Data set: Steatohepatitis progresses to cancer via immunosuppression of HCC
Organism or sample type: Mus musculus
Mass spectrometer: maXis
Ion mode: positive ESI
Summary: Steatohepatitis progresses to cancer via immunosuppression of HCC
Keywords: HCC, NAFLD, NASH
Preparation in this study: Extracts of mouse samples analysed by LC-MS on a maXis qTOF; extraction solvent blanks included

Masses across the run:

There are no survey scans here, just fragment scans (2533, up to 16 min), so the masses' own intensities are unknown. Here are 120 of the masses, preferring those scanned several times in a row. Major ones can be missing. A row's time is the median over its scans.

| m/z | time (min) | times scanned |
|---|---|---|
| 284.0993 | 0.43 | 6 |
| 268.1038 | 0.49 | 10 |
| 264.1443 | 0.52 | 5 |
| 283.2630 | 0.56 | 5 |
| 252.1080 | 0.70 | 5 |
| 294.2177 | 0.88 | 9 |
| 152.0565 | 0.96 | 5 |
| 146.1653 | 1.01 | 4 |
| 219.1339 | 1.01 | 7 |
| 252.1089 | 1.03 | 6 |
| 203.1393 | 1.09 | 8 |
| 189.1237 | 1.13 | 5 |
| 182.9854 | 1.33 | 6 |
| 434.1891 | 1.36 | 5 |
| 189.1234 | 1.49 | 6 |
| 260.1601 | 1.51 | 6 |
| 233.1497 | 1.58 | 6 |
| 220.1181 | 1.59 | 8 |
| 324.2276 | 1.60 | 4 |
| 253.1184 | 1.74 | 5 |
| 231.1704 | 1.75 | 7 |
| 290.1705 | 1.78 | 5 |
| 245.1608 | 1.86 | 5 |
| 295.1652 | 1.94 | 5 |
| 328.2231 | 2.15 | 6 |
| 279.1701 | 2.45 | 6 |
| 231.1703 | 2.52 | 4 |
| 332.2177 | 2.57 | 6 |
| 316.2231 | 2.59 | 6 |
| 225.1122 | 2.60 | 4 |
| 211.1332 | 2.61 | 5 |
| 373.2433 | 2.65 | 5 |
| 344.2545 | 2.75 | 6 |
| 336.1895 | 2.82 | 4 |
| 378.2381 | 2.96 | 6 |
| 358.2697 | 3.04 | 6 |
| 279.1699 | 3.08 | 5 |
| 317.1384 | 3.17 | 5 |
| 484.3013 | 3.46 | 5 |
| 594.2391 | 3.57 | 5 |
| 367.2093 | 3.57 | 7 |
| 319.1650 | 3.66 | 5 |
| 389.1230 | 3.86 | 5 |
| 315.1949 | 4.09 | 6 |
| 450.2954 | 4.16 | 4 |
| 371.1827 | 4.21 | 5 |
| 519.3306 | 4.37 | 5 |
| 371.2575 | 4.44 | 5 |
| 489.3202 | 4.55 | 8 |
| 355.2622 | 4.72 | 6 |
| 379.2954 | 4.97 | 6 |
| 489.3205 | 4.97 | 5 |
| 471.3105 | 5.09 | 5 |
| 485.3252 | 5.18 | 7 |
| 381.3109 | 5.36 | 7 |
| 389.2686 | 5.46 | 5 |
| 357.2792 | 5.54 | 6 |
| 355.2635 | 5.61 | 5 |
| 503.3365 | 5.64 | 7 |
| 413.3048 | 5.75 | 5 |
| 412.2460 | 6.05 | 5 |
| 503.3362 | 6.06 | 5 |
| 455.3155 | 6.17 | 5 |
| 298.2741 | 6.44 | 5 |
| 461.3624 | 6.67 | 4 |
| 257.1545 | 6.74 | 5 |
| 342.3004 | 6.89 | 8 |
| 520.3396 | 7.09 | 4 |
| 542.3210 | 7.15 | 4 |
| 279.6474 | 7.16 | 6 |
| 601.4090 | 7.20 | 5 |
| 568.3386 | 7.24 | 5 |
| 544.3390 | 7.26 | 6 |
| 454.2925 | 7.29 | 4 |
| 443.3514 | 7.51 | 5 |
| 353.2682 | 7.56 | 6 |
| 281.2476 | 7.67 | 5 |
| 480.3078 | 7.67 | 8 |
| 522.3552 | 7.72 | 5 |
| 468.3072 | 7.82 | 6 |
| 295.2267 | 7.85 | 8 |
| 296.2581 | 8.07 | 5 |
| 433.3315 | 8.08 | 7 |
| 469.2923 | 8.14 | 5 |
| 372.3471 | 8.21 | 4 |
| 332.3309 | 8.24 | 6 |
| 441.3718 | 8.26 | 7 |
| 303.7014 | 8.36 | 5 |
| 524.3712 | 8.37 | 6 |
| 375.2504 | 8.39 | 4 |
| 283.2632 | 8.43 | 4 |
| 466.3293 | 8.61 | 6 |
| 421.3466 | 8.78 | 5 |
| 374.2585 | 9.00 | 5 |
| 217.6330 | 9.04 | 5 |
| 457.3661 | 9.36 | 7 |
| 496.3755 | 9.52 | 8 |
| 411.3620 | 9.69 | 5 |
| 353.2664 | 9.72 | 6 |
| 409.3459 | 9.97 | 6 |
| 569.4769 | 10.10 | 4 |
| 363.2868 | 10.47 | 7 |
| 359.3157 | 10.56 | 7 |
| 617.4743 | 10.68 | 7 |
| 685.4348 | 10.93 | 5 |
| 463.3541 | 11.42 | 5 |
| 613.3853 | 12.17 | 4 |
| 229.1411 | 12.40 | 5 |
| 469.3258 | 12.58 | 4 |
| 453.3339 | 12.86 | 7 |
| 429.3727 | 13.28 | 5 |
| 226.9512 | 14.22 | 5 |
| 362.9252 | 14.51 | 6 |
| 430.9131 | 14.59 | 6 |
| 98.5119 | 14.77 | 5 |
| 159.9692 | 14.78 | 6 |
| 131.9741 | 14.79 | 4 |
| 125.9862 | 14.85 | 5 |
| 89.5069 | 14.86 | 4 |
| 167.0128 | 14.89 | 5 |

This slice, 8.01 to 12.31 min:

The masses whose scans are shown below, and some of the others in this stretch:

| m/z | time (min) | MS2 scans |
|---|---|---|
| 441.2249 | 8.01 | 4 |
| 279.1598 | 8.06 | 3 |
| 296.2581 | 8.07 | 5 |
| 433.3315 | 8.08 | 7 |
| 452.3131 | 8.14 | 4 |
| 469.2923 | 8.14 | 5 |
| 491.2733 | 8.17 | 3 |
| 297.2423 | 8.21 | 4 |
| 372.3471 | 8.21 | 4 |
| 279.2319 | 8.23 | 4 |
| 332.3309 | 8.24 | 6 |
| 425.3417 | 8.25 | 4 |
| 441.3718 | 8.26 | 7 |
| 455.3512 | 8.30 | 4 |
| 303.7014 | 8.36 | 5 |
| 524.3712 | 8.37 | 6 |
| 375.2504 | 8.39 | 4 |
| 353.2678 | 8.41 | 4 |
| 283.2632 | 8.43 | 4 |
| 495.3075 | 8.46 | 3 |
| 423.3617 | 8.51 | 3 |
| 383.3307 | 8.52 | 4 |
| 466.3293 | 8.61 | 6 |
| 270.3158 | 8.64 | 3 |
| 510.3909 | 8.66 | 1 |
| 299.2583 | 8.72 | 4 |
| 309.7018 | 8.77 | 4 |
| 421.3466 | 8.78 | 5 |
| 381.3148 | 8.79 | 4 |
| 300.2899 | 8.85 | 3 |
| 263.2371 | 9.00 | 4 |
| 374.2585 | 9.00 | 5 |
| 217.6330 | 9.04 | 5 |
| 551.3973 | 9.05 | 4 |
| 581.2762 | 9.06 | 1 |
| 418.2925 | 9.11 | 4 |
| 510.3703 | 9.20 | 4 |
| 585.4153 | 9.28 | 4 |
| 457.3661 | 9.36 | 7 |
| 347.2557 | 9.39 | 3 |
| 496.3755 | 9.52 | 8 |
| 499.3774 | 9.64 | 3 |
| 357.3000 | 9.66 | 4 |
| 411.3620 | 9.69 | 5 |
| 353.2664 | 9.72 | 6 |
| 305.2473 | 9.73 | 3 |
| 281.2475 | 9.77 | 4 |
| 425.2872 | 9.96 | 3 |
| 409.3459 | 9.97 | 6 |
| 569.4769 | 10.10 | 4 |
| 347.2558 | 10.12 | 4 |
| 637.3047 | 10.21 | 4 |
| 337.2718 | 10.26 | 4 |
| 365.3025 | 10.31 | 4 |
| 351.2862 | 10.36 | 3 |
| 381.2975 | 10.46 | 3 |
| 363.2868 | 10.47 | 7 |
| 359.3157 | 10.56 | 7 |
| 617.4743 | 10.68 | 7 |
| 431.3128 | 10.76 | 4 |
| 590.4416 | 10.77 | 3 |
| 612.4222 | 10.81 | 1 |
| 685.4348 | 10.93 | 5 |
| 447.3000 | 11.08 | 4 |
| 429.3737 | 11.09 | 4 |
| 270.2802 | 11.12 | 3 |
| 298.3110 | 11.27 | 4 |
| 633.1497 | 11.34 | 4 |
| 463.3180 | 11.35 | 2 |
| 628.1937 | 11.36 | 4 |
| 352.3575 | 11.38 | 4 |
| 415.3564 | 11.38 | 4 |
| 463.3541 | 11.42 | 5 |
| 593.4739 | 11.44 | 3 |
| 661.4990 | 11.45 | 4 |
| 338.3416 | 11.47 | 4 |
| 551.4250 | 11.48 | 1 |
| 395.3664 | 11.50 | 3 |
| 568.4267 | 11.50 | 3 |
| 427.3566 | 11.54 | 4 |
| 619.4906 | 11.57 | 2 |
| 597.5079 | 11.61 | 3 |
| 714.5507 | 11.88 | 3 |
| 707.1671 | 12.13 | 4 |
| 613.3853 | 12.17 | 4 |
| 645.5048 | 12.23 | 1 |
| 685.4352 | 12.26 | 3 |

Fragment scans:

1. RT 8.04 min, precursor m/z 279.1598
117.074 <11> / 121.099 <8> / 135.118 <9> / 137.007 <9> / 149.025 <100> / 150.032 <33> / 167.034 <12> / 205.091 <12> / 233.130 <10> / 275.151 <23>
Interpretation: Ion C16H23O4+, likely [M+H]+ of C16H22O4; structure open. Likely class: Benzene and substituted derivatives.
Candidates for C16H22O4 [M+H]+, with the chance of each: 20% Dibutyl phthalate, CCCCOC(=O)c1ccccc1C(=O)OCCCC | 4% Dibutyl terephthalate, CCCCOC(=O)c1ccc(C(=O)OCCCC)cc1 | 3% Diisobutyl phthalate, CC(C)COC(=O)c1ccccc1C(=O)OCC(C)C | 73% not listed
Peak formulas, by exact mass: m/z 121.099 C9H13+ (C7H10O4 lost) | m/z 135.118 C10H15+ (C6H8O4 lost) | m/z 149.025 C8H5O3+ (C8H18O lost) | m/z 167.034 C8H7O4+ (C8H16 lost)

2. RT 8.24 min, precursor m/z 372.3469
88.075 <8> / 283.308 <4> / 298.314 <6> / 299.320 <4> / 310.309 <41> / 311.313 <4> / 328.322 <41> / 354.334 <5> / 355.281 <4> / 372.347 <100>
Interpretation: Composition C22H46NO3+; not identified further.
Peak formulas, by exact mass: m/z 88.075 C4H10NO+ | m/z 310.309 C20H40NO+ (C2H6O2 lost) | m/z 328.322 C20H42NO2+ (C2H4O lost) | m/z 354.334 C22H44NO2+ (H2O lost) | m/z 372.347 C22H46NO3+ (precursor)

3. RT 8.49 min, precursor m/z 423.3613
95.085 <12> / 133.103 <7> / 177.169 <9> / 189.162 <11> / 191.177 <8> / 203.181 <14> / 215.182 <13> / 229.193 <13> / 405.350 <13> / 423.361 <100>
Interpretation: Composition C30H47O+; not identified further. Likely class: Prenol lipids.
Peak formulas, by exact mass: m/z 95.085 C7H11+ | m/z 191.177 C14H23+ | m/z 203.181 C15H23+ | m/z 215.182 C16H23+ | m/z 229.193 C17H25+ (C13H22O lost) | m/z 405.350 C30H45+ (H2O lost) | m/z 423.361 C30H47O+ (precursor)

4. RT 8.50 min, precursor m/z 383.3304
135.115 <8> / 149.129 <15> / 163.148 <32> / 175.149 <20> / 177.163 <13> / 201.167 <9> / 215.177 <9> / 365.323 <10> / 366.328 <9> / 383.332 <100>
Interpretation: Composition C27H43O+; not identified further.
Peak formulas, by exact mass: m/z 163.148 C12H19+ | m/z 175.149 C13H19+ | m/z 177.163 C13H21+ | m/z 365.323 C27H41+ (H2O lost) | m/z 383.332 C27H43O+ (precursor)

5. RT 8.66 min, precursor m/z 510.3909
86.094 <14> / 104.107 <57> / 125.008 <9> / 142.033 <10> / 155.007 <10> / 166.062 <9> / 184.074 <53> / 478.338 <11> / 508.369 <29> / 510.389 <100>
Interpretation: Composition C26H57NO6P+; not identified further. Likely class: Glycerophospholipids.
Peak formulas, by exact mass: m/z 104.107 C5H14NO+ | m/z 166.062 C5H13NO3P+ | m/z 510.389 C26H57NO6P+ (precursor)

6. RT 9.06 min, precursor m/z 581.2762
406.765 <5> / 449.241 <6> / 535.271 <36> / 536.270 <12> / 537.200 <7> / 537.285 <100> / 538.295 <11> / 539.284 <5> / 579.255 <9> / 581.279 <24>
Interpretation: Ion C34H37N4O5+, likely [M+H]+ of C34H36N4O5; structure open. Likely class: Tetrapyrroles and derivatives.
Candidates for C34H36N4O5 [M+H]+, with the chance of each: 44% C=Cc1c2[nH]c(c1C)C=C1NC(=C3c4[nH]c(c(C)c4C(=O)C3C(=O)O)C=c3[nH]c(c(C)c3CC)=C2)C(CCC(=O)O)C1C | 8% C=Cc1c(C)c2cc3nc(c(CC(=O)O)c4[nH]c(cc5nc(cc1[nH]2)C(C)=C5CC)c(C)c4C(=O)O)C(CCC=O)C3C | 8% CCC1=C(C)c2cc3nc(cc4[nH]c(c5c6[nH]c(cc1n2)c(C)c6C(=O)OC5=O)C(CCC(=O)O)C4C)C(C)=C3C(C)C | 40% not listed
Peak formulas, by exact mass: m/z 449.241 C27H33N2O4+ (C7H4N2O lost) | m/z 535.271 C33H35N4O3+ (CH2O2 lost) | m/z 537.285 C33H37N4O3+ (CO2 lost) | m/z 581.279 C34H37N4O5+ (precursor)

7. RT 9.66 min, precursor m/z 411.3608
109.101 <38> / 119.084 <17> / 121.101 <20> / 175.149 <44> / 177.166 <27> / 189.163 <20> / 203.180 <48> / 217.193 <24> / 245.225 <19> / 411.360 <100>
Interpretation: Composition C29H47O+; not identified further.
Peak formulas, by exact mass: m/z 109.101 C8H13+ | m/z 119.084 C9H11+ | m/z 121.101 C9H13+ | m/z 175.149 C13H19+ | m/z 177.166 C13H21+ | m/z 189.163 C14H21+ | m/z 203.180 C15H23+ | m/z 217.193 C16H25+ (C13H22O lost) | m/z 245.225 C18H29+ (C11H18O lost) | m/z 411.360 C29H47O+ (precursor)

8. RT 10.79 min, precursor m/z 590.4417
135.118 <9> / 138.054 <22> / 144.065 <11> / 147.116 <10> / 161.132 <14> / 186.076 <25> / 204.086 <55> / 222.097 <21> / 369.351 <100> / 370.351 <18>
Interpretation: [M+H]+ of C35H59NO6; best candidate, uncertain: CC(=O)NC1C(OC2CCC3(C)C(=CCC4C3CCC3(C)C(C(C)CCCC(C)C)CCC43)C2)OC(CO)C(O)C1O.
Candidates for C35H59NO6 [M+H]+, with the chance of each: 70% CC(=O)NC1C(OC2CCC3(C)C(=CCC4C3CCC3(C)C(C(C)CCCC(C)C)CCC43)C2)OC(CO)C(O)C1O | 30% not listed
Peak formulas, by exact mass: m/z 135.118 C10H15+ | m/z 138.054 C7H8NO2+ | m/z 144.065 C6H10NO3+ | m/z 147.116 C11H15+ | m/z 161.132 C12H17+ | m/z 186.076 C8H12NO4+ | m/z 204.086 C8H14NO5+ | m/z 222.097 C8H16NO6+ | m/z 369.351 C27H45+

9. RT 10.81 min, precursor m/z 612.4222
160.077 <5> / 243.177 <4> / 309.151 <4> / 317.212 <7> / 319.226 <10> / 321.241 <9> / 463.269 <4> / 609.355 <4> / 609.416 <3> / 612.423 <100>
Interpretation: Elutes with scan 8, and the two masses fit one molecule, C35H59NO6, as [M+H]+ there and [M+Na]+ here. [M+Na]+ of C35H59NO6; best candidate, uncertain: CC(=O)NC1C(OC2CCC3(C)C(=CCC4C3CCC3(C)C(C(C)CCCC(C)C)CCC43)C2)OC(CO)C(O)C1O. This ion alone may not settle the call.
Peak formulas, by exact mass: m/z 160.077 C10H10NO+ | m/z 243.177 C17H23O+ | m/z 612.423 C35H59NNaO6+ (precursor)

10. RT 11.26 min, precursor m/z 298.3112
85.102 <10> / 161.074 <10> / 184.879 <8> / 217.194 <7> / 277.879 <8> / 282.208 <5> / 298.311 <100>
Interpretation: Best ion formula, uncertain: C19H40NO+.

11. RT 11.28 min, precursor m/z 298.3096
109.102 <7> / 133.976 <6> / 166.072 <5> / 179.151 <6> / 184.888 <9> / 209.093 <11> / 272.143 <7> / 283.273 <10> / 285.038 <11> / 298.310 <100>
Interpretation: Best ion formula, uncertain: C19H40NO+. This scan alone may not settle the call.

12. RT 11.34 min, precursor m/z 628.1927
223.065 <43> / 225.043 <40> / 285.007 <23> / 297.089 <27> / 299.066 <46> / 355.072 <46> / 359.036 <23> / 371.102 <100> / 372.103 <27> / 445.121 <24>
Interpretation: Likely siloxane background ion.

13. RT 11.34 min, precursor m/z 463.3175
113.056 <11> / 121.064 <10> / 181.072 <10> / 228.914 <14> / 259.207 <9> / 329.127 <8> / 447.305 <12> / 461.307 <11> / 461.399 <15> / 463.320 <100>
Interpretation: Composition C29H44NaO3+; not identified further. This ion alone may not settle the call.

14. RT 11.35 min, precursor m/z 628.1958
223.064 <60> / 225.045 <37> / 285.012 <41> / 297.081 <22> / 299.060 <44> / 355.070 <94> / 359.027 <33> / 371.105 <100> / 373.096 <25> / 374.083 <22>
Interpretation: Likely siloxane background ion.

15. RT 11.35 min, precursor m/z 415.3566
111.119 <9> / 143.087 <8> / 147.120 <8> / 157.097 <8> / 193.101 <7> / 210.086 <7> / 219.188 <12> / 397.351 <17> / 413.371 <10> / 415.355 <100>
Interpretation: Best ion formula, uncertain: C28H47O2+.

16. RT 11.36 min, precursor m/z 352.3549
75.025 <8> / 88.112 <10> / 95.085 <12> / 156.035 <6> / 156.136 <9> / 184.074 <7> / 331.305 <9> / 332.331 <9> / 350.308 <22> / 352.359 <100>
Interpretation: Best ion formula, uncertain: C23H46NO+. This scan alone may not settle the call.

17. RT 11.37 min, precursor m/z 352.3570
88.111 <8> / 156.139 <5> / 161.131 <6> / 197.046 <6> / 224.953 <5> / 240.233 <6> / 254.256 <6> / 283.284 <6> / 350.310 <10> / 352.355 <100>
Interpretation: Best ion formula, uncertain: C23H46NO+. This scan alone may not settle the call.

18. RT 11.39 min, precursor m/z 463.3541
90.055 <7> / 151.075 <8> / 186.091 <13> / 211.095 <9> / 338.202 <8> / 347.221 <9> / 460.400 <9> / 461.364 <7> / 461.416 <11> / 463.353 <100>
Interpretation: Small ions: 90.055 C3H8NO2+.

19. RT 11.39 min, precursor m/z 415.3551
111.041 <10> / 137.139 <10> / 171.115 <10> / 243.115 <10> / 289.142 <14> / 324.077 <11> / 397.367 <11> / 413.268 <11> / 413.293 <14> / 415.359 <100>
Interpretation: Best ion formula, uncertain: C28H47O2+. This scan alone may not settle the call.

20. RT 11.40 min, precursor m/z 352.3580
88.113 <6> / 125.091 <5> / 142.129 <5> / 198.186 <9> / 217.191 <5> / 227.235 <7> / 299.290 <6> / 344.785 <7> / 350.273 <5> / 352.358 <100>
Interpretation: Best ion formula, uncertain: C23H46NO+. This scan alone may not settle the call.

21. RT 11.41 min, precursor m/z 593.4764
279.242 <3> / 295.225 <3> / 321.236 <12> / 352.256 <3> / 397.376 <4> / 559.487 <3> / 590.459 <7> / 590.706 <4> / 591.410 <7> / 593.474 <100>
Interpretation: Best ion formula, uncertain: C36H65O6+. This scan alone may not settle the call.

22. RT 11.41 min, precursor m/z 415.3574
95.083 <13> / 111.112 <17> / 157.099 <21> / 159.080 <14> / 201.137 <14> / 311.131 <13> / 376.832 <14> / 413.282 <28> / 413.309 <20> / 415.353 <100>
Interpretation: Best ion formula, uncertain: C28H47O2+. This scan alone may not settle the call. Much of the strong signal is not assigned to this ion.

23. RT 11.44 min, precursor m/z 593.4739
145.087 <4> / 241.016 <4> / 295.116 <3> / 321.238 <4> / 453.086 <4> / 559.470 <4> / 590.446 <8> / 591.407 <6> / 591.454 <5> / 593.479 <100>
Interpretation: Best ion formula, uncertain: C36H65O6+. This scan alone may not settle the call.

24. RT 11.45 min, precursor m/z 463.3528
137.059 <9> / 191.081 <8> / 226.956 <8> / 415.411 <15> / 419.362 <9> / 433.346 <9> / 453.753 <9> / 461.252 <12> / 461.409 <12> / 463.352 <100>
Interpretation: Precursor loses CO2 to 419.362.

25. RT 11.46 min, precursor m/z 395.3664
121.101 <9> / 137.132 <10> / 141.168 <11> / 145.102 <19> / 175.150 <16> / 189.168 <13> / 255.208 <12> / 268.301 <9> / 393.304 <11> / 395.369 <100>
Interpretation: Best ion formula, uncertain: C29H47+. This scan alone may not settle the call.

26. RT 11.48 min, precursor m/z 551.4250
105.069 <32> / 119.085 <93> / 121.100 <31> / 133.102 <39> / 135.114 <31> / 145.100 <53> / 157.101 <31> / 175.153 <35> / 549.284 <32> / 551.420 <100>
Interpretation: Composition C40H55O+; not identified further. Likely class: Prenol lipids.
Peak formulas, by exact mass: m/z 105.069 C8H9+ | m/z 119.085 C9H11+ | m/z 121.100 C9H13+ | m/z 133.102 C10H13+ | m/z 145.100 C11H13+ | m/z 157.101 C12H13+ | m/z 551.420 C40H55O+ (precursor)

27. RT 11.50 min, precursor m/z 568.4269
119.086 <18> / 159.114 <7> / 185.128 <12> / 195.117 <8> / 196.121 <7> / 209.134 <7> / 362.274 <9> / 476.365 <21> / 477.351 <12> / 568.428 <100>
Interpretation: Not annotated.

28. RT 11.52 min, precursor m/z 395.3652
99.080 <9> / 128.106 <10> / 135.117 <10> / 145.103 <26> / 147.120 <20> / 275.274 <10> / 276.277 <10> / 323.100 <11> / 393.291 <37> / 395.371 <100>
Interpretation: Best ion formula, uncertain: C29H47+. This scan alone may not settle the call.

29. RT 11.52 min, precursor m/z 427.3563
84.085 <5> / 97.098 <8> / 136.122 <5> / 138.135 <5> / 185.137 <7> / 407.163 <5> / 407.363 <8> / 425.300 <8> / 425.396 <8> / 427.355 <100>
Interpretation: Best ion formula, uncertain: C29H47O2+. This scan alone may not settle the call.

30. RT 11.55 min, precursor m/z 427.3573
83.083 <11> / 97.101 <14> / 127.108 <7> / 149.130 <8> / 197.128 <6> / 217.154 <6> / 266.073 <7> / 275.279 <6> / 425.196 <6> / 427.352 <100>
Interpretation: Best ion formula, uncertain: C29H47O2+.

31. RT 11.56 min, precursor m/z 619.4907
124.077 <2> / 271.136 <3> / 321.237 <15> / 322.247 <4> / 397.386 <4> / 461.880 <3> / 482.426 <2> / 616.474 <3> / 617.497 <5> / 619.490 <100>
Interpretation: Best ion formula, uncertain: C38H67O6+. This scan alone may not settle the call.

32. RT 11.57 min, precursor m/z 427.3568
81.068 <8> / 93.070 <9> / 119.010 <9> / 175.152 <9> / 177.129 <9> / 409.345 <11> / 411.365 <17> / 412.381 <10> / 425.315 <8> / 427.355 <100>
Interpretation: Best ion formula, uncertain: C29H47O2+.

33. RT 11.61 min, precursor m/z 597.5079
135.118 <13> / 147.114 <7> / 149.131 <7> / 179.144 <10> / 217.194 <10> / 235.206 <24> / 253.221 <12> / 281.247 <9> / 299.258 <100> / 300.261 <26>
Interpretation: Best ion formula, uncertain: C36H69O6+.
Peak formulas, by exact mass: m/z 135.118 C10H15+ | m/z 149.131 C11H17+ | m/z 179.144 C12H19O+ | m/z 217.194 C16H25+ | m/z 235.206 C16H27O+ | m/z 281.247 C18H33O2+ | m/z 299.258 C18H35O3+

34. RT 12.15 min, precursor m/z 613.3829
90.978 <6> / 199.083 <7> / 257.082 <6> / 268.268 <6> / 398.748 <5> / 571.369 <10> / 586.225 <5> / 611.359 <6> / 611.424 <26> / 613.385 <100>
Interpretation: Precursor loses C2H2O to 571.369.

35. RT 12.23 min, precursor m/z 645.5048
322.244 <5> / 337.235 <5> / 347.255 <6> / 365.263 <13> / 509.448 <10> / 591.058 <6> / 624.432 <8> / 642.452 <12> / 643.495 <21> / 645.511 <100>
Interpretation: Best ion formula, uncertain: C40H69O6+. This scan alone may not settle the call.

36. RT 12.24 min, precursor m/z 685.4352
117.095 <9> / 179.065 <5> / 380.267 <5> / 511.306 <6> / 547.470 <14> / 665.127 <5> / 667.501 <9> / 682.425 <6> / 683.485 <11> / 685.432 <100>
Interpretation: Composition C42H63NaO4P+; not identified further. This ion alone may not settle the call.

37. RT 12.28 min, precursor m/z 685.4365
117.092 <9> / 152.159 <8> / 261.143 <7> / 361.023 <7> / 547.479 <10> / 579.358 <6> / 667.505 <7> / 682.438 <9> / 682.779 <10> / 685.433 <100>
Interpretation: Composition C42H63NaO4P+; not identified further. This ion alone may not settle the call.

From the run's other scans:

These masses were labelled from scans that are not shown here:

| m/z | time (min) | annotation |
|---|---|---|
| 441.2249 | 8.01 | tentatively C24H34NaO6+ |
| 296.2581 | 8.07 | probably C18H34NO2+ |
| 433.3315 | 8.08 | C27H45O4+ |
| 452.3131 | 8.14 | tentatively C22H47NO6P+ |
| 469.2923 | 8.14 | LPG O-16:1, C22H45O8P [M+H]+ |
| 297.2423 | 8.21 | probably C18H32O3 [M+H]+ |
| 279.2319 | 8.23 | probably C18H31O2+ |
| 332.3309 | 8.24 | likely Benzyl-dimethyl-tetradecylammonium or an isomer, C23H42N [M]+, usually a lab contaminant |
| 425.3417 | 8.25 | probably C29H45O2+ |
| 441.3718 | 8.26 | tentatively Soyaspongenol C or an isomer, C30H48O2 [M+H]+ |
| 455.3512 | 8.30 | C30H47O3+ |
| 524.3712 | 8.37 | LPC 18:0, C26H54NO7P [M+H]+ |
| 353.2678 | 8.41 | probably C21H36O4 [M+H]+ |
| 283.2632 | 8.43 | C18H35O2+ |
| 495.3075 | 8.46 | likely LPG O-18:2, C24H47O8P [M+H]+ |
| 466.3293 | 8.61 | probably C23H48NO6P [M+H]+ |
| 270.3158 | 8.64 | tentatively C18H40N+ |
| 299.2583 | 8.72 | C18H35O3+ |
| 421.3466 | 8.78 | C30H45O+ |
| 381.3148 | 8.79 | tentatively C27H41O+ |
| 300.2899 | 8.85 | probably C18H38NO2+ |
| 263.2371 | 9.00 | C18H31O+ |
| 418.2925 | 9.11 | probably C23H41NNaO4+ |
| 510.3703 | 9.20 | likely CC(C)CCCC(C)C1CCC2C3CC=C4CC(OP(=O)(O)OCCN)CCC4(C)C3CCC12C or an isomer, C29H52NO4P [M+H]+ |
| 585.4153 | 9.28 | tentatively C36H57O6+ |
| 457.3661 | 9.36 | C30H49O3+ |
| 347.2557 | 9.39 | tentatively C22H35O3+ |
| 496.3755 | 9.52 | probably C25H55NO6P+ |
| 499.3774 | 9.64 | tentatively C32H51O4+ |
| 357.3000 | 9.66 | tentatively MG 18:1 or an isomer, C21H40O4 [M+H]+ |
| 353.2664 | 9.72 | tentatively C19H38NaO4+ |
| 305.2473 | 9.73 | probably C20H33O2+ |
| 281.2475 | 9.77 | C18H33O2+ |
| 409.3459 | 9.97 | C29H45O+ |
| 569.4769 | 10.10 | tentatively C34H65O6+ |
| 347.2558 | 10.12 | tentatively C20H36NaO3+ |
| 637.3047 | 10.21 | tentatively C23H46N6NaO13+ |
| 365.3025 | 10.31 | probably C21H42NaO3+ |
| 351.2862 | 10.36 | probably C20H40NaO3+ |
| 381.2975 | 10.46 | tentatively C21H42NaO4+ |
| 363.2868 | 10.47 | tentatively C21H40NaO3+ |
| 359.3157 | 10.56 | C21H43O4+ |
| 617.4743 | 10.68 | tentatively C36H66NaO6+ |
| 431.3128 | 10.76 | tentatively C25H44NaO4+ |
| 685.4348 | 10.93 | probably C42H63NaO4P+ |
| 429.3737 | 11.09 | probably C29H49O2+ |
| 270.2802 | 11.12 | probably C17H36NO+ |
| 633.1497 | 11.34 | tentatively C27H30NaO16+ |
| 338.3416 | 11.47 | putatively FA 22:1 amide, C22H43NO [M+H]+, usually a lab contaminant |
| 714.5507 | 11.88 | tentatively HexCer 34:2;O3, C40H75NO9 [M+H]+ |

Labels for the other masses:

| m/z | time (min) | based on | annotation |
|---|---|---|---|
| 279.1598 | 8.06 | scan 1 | probably C16H22O4 [M+H]+ |
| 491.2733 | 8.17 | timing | probably [M+Na]+ of the molecule that gives 469.2923 (LPG O-16:1) |
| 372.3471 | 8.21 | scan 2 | C22H46NO3+ |
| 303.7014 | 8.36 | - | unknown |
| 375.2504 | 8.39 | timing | probably [M+Na]+ of the molecule that gives 353.2678 (C21H36O4) |
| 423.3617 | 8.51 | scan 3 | C30H47O+ |
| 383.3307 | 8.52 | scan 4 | C27H43O+ |
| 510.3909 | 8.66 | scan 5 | C26H57NO6P+ |
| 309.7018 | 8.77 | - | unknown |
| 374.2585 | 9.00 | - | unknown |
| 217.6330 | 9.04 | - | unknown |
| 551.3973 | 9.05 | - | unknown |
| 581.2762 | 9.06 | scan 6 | probably C34H36N4O5 [M+H]+ |
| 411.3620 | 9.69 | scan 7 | C29H47O+ |
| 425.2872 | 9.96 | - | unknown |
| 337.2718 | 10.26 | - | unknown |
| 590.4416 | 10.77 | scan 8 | tentatively CC(=O)NC1C(OC2CCC3(C)C(=CCC4C3CCC3(C)C(C(C)CCCC(C)C)CCC43)C2)OC(CO)C(O)C1O, C35H59NO6 [M+H]+ |
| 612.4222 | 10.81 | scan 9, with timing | probably [M+Na]+ of the molecule that gives 590.4416 (C35H59NO6) |
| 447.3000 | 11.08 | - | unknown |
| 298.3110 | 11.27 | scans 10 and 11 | tentatively C19H40NO+ |
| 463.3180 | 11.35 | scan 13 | probably C29H44NaO3+ |
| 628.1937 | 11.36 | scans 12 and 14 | probably a siloxane background ion |
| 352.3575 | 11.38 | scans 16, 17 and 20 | tentatively C23H46NO+ |
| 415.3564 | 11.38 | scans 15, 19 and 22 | tentatively C28H47O2+ |
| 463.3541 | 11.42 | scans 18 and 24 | unknown |
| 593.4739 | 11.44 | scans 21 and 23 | tentatively C36H65O6+ |
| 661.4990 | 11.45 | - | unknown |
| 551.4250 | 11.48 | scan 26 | C40H55O+ |
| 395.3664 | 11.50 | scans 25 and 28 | tentatively C29H47+ |
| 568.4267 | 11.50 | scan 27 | unknown |
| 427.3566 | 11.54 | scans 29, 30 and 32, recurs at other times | tentatively C29H47O2+ (perhaps background, or a peak's tail) |
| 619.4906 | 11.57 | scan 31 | tentatively C38H67O6+ |
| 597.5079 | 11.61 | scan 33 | tentatively C36H69O6+ |
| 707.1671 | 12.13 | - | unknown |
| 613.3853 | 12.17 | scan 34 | unknown |
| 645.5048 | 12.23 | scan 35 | tentatively C40H69O6+ |
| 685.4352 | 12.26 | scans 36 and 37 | probably C42H63NaO4P+ |

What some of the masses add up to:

- At 8.14 min, 2 masses probably come from one molecule, LPG O-16:1 (C22H45O8P): 469.2923 [M+H]+ and 491.2733 [M+Na]+.
- At 8.41 min, 2 masses probably come from one molecule, C21H36O4: 353.2678 [M+H]+ and 375.2504 [M+Na]+.
- At 10.77 min, 2 masses probably come from one molecule, tentatively CC(=O)NC1C(OC2CCC3(C)C(=CCC4C3CCC3(C)C(C(C)CCCC(C)C)CCC43)C2)OC(CO)C(O)C1O (C35H59NO6): 590.4416 [M+H]+ and 612.4222 [M+Na]+.